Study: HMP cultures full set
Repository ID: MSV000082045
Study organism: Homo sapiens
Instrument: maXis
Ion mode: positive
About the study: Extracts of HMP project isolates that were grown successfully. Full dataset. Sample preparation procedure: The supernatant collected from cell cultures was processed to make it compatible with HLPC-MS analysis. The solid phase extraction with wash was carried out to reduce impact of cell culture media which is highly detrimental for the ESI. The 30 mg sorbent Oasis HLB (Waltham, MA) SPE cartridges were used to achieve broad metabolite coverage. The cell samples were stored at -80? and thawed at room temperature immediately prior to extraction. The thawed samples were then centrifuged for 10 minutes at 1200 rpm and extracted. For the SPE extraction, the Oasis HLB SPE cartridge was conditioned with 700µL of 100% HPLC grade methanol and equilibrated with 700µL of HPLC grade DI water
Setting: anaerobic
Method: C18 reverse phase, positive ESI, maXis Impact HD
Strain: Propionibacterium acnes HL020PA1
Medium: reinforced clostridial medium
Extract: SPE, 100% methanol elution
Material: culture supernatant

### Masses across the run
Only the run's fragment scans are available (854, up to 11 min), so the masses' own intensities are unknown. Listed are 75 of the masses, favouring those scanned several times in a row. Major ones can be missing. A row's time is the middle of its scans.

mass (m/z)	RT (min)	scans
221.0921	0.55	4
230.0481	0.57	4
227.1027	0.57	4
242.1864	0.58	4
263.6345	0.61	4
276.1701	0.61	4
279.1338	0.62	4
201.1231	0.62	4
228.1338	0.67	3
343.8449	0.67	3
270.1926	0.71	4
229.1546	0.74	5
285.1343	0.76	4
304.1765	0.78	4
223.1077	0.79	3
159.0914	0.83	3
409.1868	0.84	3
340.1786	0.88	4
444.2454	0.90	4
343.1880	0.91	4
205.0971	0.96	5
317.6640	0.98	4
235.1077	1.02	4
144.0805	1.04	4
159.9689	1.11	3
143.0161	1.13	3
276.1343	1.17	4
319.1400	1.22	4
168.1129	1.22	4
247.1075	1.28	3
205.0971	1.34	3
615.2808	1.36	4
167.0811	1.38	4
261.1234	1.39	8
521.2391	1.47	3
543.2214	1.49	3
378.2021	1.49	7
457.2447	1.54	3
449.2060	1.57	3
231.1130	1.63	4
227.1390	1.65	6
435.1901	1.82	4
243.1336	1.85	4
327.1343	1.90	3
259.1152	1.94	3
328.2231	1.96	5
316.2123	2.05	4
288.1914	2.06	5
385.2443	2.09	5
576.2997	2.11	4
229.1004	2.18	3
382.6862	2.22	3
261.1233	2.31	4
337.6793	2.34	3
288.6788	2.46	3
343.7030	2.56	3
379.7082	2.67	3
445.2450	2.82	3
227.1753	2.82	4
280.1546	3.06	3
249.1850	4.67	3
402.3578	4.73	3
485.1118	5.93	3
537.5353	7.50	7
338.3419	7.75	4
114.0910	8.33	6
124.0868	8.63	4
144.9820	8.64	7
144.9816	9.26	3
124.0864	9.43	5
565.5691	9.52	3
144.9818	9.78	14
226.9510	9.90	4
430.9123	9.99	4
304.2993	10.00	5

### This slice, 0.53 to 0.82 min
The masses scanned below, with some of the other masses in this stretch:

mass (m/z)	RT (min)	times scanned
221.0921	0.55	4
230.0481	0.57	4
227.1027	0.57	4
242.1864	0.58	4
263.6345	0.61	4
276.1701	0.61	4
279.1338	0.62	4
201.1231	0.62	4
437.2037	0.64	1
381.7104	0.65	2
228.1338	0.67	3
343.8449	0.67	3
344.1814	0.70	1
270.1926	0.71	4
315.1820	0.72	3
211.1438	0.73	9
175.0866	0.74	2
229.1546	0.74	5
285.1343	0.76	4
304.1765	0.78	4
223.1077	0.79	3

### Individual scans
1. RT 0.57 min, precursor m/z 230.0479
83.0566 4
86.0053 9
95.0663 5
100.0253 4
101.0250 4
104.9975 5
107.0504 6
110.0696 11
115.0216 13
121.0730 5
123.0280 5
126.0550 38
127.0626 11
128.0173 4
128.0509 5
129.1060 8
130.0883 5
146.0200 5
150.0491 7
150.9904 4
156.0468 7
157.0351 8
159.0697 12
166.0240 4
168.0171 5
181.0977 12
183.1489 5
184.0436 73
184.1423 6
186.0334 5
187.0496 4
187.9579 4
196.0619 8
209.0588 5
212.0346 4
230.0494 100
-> The ion is C9H12NO4S+. This scan alone may not settle the call.

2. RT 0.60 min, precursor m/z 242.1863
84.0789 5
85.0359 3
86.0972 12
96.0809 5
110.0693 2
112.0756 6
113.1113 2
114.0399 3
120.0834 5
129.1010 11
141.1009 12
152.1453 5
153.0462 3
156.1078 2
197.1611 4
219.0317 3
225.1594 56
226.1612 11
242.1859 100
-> The ion is C12H24N3O2+. This scan alone may not settle the call.
Ranked candidates: H-Lys-Leu-OH, CC(C)CC(NC(=O)C(N)CCCCN)C(=O)O as [M+H-H2O]+ 0.18 | 3-(4-aminobutyl)-6-(2-methylpropyl)piperazine-2,5-dione, CC(C)CC1NC(=O)C(CCCCN)NC1=O as [M+H]+ 0.03 | other 0.79
Peaks: 86.0972 = C5H12N+ | 96.0809 = C6H10N+ | 112.0756 = C6H10NO+ | 129.1010 = C6H13N2O+ | 141.1009 = C7H13N2O+ | 225.1594 = C12H21N2O2+ loss of NH3 | 242.1859 = C12H24N3O2+ (precursor)

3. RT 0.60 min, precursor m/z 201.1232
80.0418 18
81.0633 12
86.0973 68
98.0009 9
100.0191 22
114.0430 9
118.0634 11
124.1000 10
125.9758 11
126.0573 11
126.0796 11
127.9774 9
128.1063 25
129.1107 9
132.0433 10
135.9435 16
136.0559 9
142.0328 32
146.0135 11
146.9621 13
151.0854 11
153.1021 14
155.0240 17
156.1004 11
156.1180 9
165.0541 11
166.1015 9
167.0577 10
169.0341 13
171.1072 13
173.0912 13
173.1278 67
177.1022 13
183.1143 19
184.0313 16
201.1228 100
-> C9H17N2O3+; most likely C9H16N2O3 as [M+H]+. No structure assigned.

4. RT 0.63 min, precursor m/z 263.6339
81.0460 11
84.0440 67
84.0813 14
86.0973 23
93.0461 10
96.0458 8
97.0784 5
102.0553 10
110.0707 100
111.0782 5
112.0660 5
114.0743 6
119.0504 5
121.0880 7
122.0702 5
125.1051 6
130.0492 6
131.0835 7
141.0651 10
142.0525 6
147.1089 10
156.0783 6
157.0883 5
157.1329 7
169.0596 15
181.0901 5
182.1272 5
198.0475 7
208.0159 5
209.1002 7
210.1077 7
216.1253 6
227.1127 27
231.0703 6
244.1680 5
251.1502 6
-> No confident formula. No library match.

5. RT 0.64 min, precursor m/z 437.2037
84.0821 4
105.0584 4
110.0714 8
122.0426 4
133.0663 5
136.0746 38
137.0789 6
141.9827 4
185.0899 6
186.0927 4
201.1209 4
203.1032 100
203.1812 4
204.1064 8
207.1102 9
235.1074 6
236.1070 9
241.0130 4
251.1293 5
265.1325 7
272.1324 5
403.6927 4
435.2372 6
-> C20H29N4O7+; most likely C20H28N4O7 as [M+H]+. No structure assigned. This scan alone may not settle the call.
Ranked candidates for C20H28N4O7 [M+H]+: CC(N)C(=O)NC(Cc1ccc(O)cc1)C(=O)N1CCCC1C(=O)NC(CO)C(=O)O (in silico) 0.17 | other 0.83
Peaks: 110.0714 = C5H8N3+ | 136.0746 = C8H10NO+ | 203.1032 = C8H15N2O4+ | 235.1074 = C12H15N2O3+ | 236.1070 = C16H14NO+ | 265.1325 = C17H17N2O+

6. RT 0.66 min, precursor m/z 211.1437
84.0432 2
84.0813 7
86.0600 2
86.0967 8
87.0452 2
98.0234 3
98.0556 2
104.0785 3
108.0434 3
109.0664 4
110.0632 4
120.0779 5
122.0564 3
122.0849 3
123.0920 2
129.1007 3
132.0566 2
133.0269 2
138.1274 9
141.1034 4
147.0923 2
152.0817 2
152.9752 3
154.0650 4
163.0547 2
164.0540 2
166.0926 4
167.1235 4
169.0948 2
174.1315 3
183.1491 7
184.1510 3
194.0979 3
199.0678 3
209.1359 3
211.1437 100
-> Tentative composition C11H19N2O2+.

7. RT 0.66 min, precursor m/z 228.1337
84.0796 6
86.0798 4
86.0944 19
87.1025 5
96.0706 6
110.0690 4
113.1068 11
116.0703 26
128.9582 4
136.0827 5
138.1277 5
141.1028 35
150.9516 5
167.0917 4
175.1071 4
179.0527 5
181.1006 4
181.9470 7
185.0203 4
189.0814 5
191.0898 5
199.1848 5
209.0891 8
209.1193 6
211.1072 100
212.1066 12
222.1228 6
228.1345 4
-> C10H18N3O3+; most likely C10H17N3O3 as [M+H]+. No structure assigned.
Ranked candidates for C10H17N3O3 [M+H]+: CC(C)CC1NC(=O)C(CC(N)=O)NC1=O 0.19 | 3-(2,5-dioxo-4-propylpiperazin-1-yl)propanamide, CCCN1CC(=O)N(CCC(N)=O)CC1=O 0.07 | Cordycedipeptide A, CCC(C)C1NC(=O)C(CC(N)=O)NC1=O 0.07 | other 0.67
Peaks: 84.0796 = C5H10N+ | 113.1068 = C6H13N2+ | 116.0703 = C5H10NO2+ | 138.1277 = C9H16N+ loss of CH2N2O3 | 141.1028 = C7H13N2O+ loss of C3H5NO2 | 175.1071 = C7H15N2O3+ loss of C3H3N | 211.1072 = C10H15N2O3+ loss of NH3 | 228.1345 = C10H18N3O3+ (precursor)

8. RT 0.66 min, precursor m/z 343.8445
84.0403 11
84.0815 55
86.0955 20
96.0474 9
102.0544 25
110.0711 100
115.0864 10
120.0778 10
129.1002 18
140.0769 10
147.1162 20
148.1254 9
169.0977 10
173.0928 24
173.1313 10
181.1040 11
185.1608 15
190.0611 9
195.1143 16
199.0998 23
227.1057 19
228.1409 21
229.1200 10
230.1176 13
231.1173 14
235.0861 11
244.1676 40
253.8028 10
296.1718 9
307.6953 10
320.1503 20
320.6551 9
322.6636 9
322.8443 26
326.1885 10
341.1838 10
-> Small ions: 115.0864 C5H11N2O+, 102.0544 C4H8NO2+, 86.0955 C5H12N+, 84.0815 C5H10N+. Often a marker: 86.0955 (leucine or isoleucine immonium), 84.0815 (lysine or pipecolate immonium); isomers are possible. No confident formula. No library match.

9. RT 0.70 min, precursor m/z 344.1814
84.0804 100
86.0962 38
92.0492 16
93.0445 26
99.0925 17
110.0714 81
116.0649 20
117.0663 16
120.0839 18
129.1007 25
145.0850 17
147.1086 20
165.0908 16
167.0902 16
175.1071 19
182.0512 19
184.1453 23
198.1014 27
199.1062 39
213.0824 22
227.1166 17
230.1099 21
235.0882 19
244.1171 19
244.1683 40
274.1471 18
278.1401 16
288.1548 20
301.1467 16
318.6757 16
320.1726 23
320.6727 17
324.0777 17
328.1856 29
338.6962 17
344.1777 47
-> [M+H]+ of C15H25N3O6; a weak lead is Pro-Glu-Val, CC(C)C(NC(=O)C(CCC(=O)O)NC(=O)C1CCCN1)C(=O)O or something close to it. Likely class: Carboxylic acids and derivatives. This scan alone may not settle the call.
Peaks: 84.0804 = C5H10N+ | 86.0962 = C5H12N+ | 92.0492 = C6H6N+ | 93.0445 = C5H5N2+ | 99.0925 = C5H11N2+ | 110.0714 = C5H8N3+ | 117.0663 = C4H9N2O2+ | 129.1007 = C6H13N2O+ | 145.0850 = C7H13O3+ | 165.0908 = C10H13O2+ | 167.0902 = C6H15O5+ | 175.1071 = C7H15N2O3+ | 198.1014 = C12H12N3+ | 199.1062 = C9H15N2O3+ | 227.1166 = C14H15N2O+ | 244.1171 = C11H18NO5+ | 288.1548 = C12H22N3O5+ loss of C3H4O | 344.1777 = C15H26N3O6+ (precursor)

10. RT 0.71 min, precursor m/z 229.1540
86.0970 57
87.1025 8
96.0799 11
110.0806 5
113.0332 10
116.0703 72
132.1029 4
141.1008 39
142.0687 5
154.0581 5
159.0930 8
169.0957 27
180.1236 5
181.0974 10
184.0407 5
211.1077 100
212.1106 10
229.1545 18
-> C11H21N2O3+; most likely C11H20N2O3 as [M+H]+. No structure assigned.
Peaks: 86.0970 = C5H12N+ | 96.0799 = C6H10N+ | 113.0332 = C4H5N2O2+ | 116.0703 = C5H10NO2+ | 141.1008 = C7H13N2O+ loss of C4H8O2 | 169.0957 = C8H13N2O2+ loss of C3H8O | 181.0974 = C9H13N2O2+ | 229.1545 = C11H21N2O3+ (precursor)

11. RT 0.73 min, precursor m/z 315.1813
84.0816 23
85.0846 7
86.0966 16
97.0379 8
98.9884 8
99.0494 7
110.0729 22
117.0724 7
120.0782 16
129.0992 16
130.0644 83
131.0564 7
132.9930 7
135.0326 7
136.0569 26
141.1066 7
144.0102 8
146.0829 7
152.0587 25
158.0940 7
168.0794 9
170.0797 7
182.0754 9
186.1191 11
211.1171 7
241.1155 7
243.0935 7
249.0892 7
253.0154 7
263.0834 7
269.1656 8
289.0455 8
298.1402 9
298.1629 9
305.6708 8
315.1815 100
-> C17H23N4O2+; most likely C17H22N4O2 as [M+H]+. No structure assigned. This scan alone may not settle the call.
Peaks: 84.0816 = C5H10N+ | 86.0966 = C5H12N+ | 130.0644 = C9H8N+ | 152.0587 = C7H8N2O2+• | 168.0794 = C12H10N+ | 211.1171 = C9H15N4O2+ | 315.1815 = C17H23N4O2+ (precursor)

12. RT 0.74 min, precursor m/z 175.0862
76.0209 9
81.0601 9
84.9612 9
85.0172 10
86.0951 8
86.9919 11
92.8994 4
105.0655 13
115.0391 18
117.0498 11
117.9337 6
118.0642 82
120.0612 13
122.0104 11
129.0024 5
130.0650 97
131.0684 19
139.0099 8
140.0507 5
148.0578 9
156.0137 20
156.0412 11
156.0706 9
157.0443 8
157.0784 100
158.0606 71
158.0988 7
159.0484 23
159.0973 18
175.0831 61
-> Mass differences fit CH3NO to 130.0650. Small ions: 130.0650 C9H8N+. Often a marker: 130.0650 (indole methylene); isomers are possible. No confident formula. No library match.

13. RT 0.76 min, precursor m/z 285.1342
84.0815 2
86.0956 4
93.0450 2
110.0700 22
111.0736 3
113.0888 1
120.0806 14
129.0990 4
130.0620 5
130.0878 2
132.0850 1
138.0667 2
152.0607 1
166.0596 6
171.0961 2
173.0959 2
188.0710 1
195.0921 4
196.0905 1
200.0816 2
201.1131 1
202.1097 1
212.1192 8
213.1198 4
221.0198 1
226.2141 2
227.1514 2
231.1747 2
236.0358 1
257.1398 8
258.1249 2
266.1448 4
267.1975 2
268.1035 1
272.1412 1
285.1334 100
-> Tentative composition C15H17N4O2+.
Ranked candidates for C15H16N4O2 [M+H]+: CYCLO(-HIS-PHE), O=C1NC(Cc2cnc[nH]2)C(=O)NC1Cc1ccccc1 0.20 | other 0.80
Peaks: 84.0815 = C5H10N+ | 86.0956 = C5H12N+ | 93.0450 = C5H5N2+ | 110.0700 = C5H8N3+ | 120.0806 = C8H10N+ | 130.0620 = C4H8N3O2+ | 138.0667 = C6H8N3O+ | 166.0596 = C7H8N3O2+ | 173.0959 = C12H13O+ | 188.0710 = C11H10NO2+ loss of C4H7N3 | 195.0921 = C13H11N2+ loss of C2H6N2O2 | 200.0816 = C11H10N3O+ loss of C4H7NO | 201.1131 = C11H13N4+ loss of C4H4O2 | 257.1398 = C14H17N4O+ loss of CO | 258.1249 = C14H16N3O2+ loss of HCN | 285.1334 = C15H17N4O2+ (precursor)

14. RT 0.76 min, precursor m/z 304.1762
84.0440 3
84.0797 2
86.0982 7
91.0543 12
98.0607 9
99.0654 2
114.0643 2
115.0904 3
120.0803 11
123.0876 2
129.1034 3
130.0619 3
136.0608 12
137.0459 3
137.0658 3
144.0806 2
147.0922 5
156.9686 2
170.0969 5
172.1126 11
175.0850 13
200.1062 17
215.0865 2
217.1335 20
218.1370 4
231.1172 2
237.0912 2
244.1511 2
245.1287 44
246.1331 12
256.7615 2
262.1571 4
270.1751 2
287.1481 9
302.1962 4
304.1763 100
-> Likely N=C(N)NCCCC1NC(=O)C(Cc2ccccc2)NC1=O or a close isomer (C15H21N5O2, [M+H]+). Likely class: Carboxylic acids and derivatives.
Peaks: 84.0440 = C4H6NO+ | 84.0797 = C5H10N+ | 91.0543 = C7H7+ | 98.0607 = C5H8NO+ | 120.0803 = C8H10N+ | 130.0619 = C4H8N3O2+ | 136.0608 = C5H6N5+ | 137.0459 = C5H5N4O+ | 144.0806 = C10H10N+ | 147.0922 = C9H11N2+ | 170.0969 = C12H12N+ | 172.1126 = C12H14N+ | 200.1062 = C13H14NO+ | 217.1335 = C13H17N2O+ loss of C2H5N3O | 245.1287 = C14H17N2O2+ loss of CH5N3 | 287.1481 = C15H19N4O2+ loss of NH3 | 304.1763 = C15H22N5O2+ (precursor)

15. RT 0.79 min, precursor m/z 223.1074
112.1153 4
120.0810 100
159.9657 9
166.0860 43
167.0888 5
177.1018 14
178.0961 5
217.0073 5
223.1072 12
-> Likely Glycyl-phenylalanine, NCC(=O)NC(Cc1ccccc1)C(=O)O or a close isomer (C11H14N2O3, [M+H]+). Likely class: Carboxylic acids and derivatives. This scan alone may not settle the call.
Peaks: 120.0810 = C8H10N+ | 166.0860 = C9H12NO2+ loss of C2H3NO | 177.1018 = C10H13N2O+ loss of CH2O2 | 223.1072 = C11H15N2O3+ (precursor)

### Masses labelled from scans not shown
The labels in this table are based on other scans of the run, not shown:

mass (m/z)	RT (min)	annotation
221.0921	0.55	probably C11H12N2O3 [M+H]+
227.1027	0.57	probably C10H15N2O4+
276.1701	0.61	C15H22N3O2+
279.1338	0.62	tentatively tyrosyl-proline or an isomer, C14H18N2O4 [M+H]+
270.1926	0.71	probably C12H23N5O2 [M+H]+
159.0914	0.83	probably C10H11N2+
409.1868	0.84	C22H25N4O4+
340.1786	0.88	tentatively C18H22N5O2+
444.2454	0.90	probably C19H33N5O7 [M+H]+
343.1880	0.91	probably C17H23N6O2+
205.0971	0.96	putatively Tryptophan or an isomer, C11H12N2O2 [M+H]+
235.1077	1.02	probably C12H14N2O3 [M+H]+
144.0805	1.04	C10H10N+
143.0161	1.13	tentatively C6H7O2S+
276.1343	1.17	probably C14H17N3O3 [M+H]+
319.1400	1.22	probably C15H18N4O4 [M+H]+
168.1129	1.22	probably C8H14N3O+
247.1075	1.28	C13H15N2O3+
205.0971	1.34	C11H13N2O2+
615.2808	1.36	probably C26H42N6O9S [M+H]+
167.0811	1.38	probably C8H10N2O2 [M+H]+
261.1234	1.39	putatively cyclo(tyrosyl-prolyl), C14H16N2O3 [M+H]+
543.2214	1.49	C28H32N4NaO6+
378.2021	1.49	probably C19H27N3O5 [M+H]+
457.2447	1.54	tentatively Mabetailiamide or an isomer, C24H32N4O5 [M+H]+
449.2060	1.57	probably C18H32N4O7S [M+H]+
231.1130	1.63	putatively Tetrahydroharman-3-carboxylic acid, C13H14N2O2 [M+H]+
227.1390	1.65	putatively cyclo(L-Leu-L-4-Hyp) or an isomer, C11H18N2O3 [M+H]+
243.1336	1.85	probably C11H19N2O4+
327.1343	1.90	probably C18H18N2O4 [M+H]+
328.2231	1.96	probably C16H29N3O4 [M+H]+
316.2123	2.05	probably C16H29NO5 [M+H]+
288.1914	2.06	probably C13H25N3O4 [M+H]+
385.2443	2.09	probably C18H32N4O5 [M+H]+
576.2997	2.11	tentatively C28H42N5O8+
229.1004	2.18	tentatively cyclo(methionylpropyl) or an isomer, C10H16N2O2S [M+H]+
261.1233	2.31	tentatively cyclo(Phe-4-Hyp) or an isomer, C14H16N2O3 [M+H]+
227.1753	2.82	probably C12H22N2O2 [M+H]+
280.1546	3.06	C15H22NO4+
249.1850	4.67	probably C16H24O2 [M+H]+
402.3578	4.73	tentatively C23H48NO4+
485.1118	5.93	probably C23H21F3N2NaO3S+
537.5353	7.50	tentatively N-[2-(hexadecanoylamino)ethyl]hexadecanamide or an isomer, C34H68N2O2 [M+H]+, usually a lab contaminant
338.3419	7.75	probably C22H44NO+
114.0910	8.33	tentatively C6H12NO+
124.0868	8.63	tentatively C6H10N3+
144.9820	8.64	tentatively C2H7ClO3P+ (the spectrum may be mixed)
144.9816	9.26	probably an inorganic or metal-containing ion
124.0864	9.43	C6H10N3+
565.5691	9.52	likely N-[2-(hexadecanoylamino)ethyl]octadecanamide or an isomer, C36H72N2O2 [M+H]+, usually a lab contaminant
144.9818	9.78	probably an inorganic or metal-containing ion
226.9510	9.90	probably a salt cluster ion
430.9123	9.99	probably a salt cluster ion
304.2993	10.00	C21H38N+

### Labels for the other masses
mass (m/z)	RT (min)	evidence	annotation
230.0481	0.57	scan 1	probably C9H12NO4S+
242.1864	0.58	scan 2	probably C12H24N3O2+
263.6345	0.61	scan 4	unknown
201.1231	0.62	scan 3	probably C9H16N2O3 [M+H]+
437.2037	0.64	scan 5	probably C20H28N4O7 [M+H]+
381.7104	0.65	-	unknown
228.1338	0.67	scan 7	probably C10H17N3O3 [M+H]+
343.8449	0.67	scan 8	unknown
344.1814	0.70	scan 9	tentatively Pro-Glu-Val or an isomer, C15H25N3O6 [M+H]+
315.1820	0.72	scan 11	probably C17H22N4O2 [M+H]+
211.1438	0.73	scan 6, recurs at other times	tentatively C11H19N2O2+ (perhaps background, or a peak's tail)
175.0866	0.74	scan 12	unknown
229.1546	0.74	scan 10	probably C11H20N2O3 [M+H]+
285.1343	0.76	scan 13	tentatively C15H17N4O2+
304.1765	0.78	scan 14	likely N=C(N)NCCCC1NC(=O)C(Cc2ccccc2)NC1=O or an isomer, C15H21N5O2 [M+H]+
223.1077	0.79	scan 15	likely Glycyl-phenylalanine or an isomer, C11H14N2O3 [M+H]+
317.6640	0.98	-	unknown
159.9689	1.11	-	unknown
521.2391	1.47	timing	probably [2M+H]+ of the molecule that gives 261.1234 (putatively cyclo(tyrosyl-prolyl))
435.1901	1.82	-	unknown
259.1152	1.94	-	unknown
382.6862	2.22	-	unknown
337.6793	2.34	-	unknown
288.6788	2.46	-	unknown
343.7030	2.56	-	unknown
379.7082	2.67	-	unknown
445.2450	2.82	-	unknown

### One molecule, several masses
- At 1.39 min, 2 masses probably come from one molecule, putatively cyclo(tyrosyl-prolyl) (C14H16N2O3): 261.1234 [M+H]+ and 521.2391 [2M+H]+.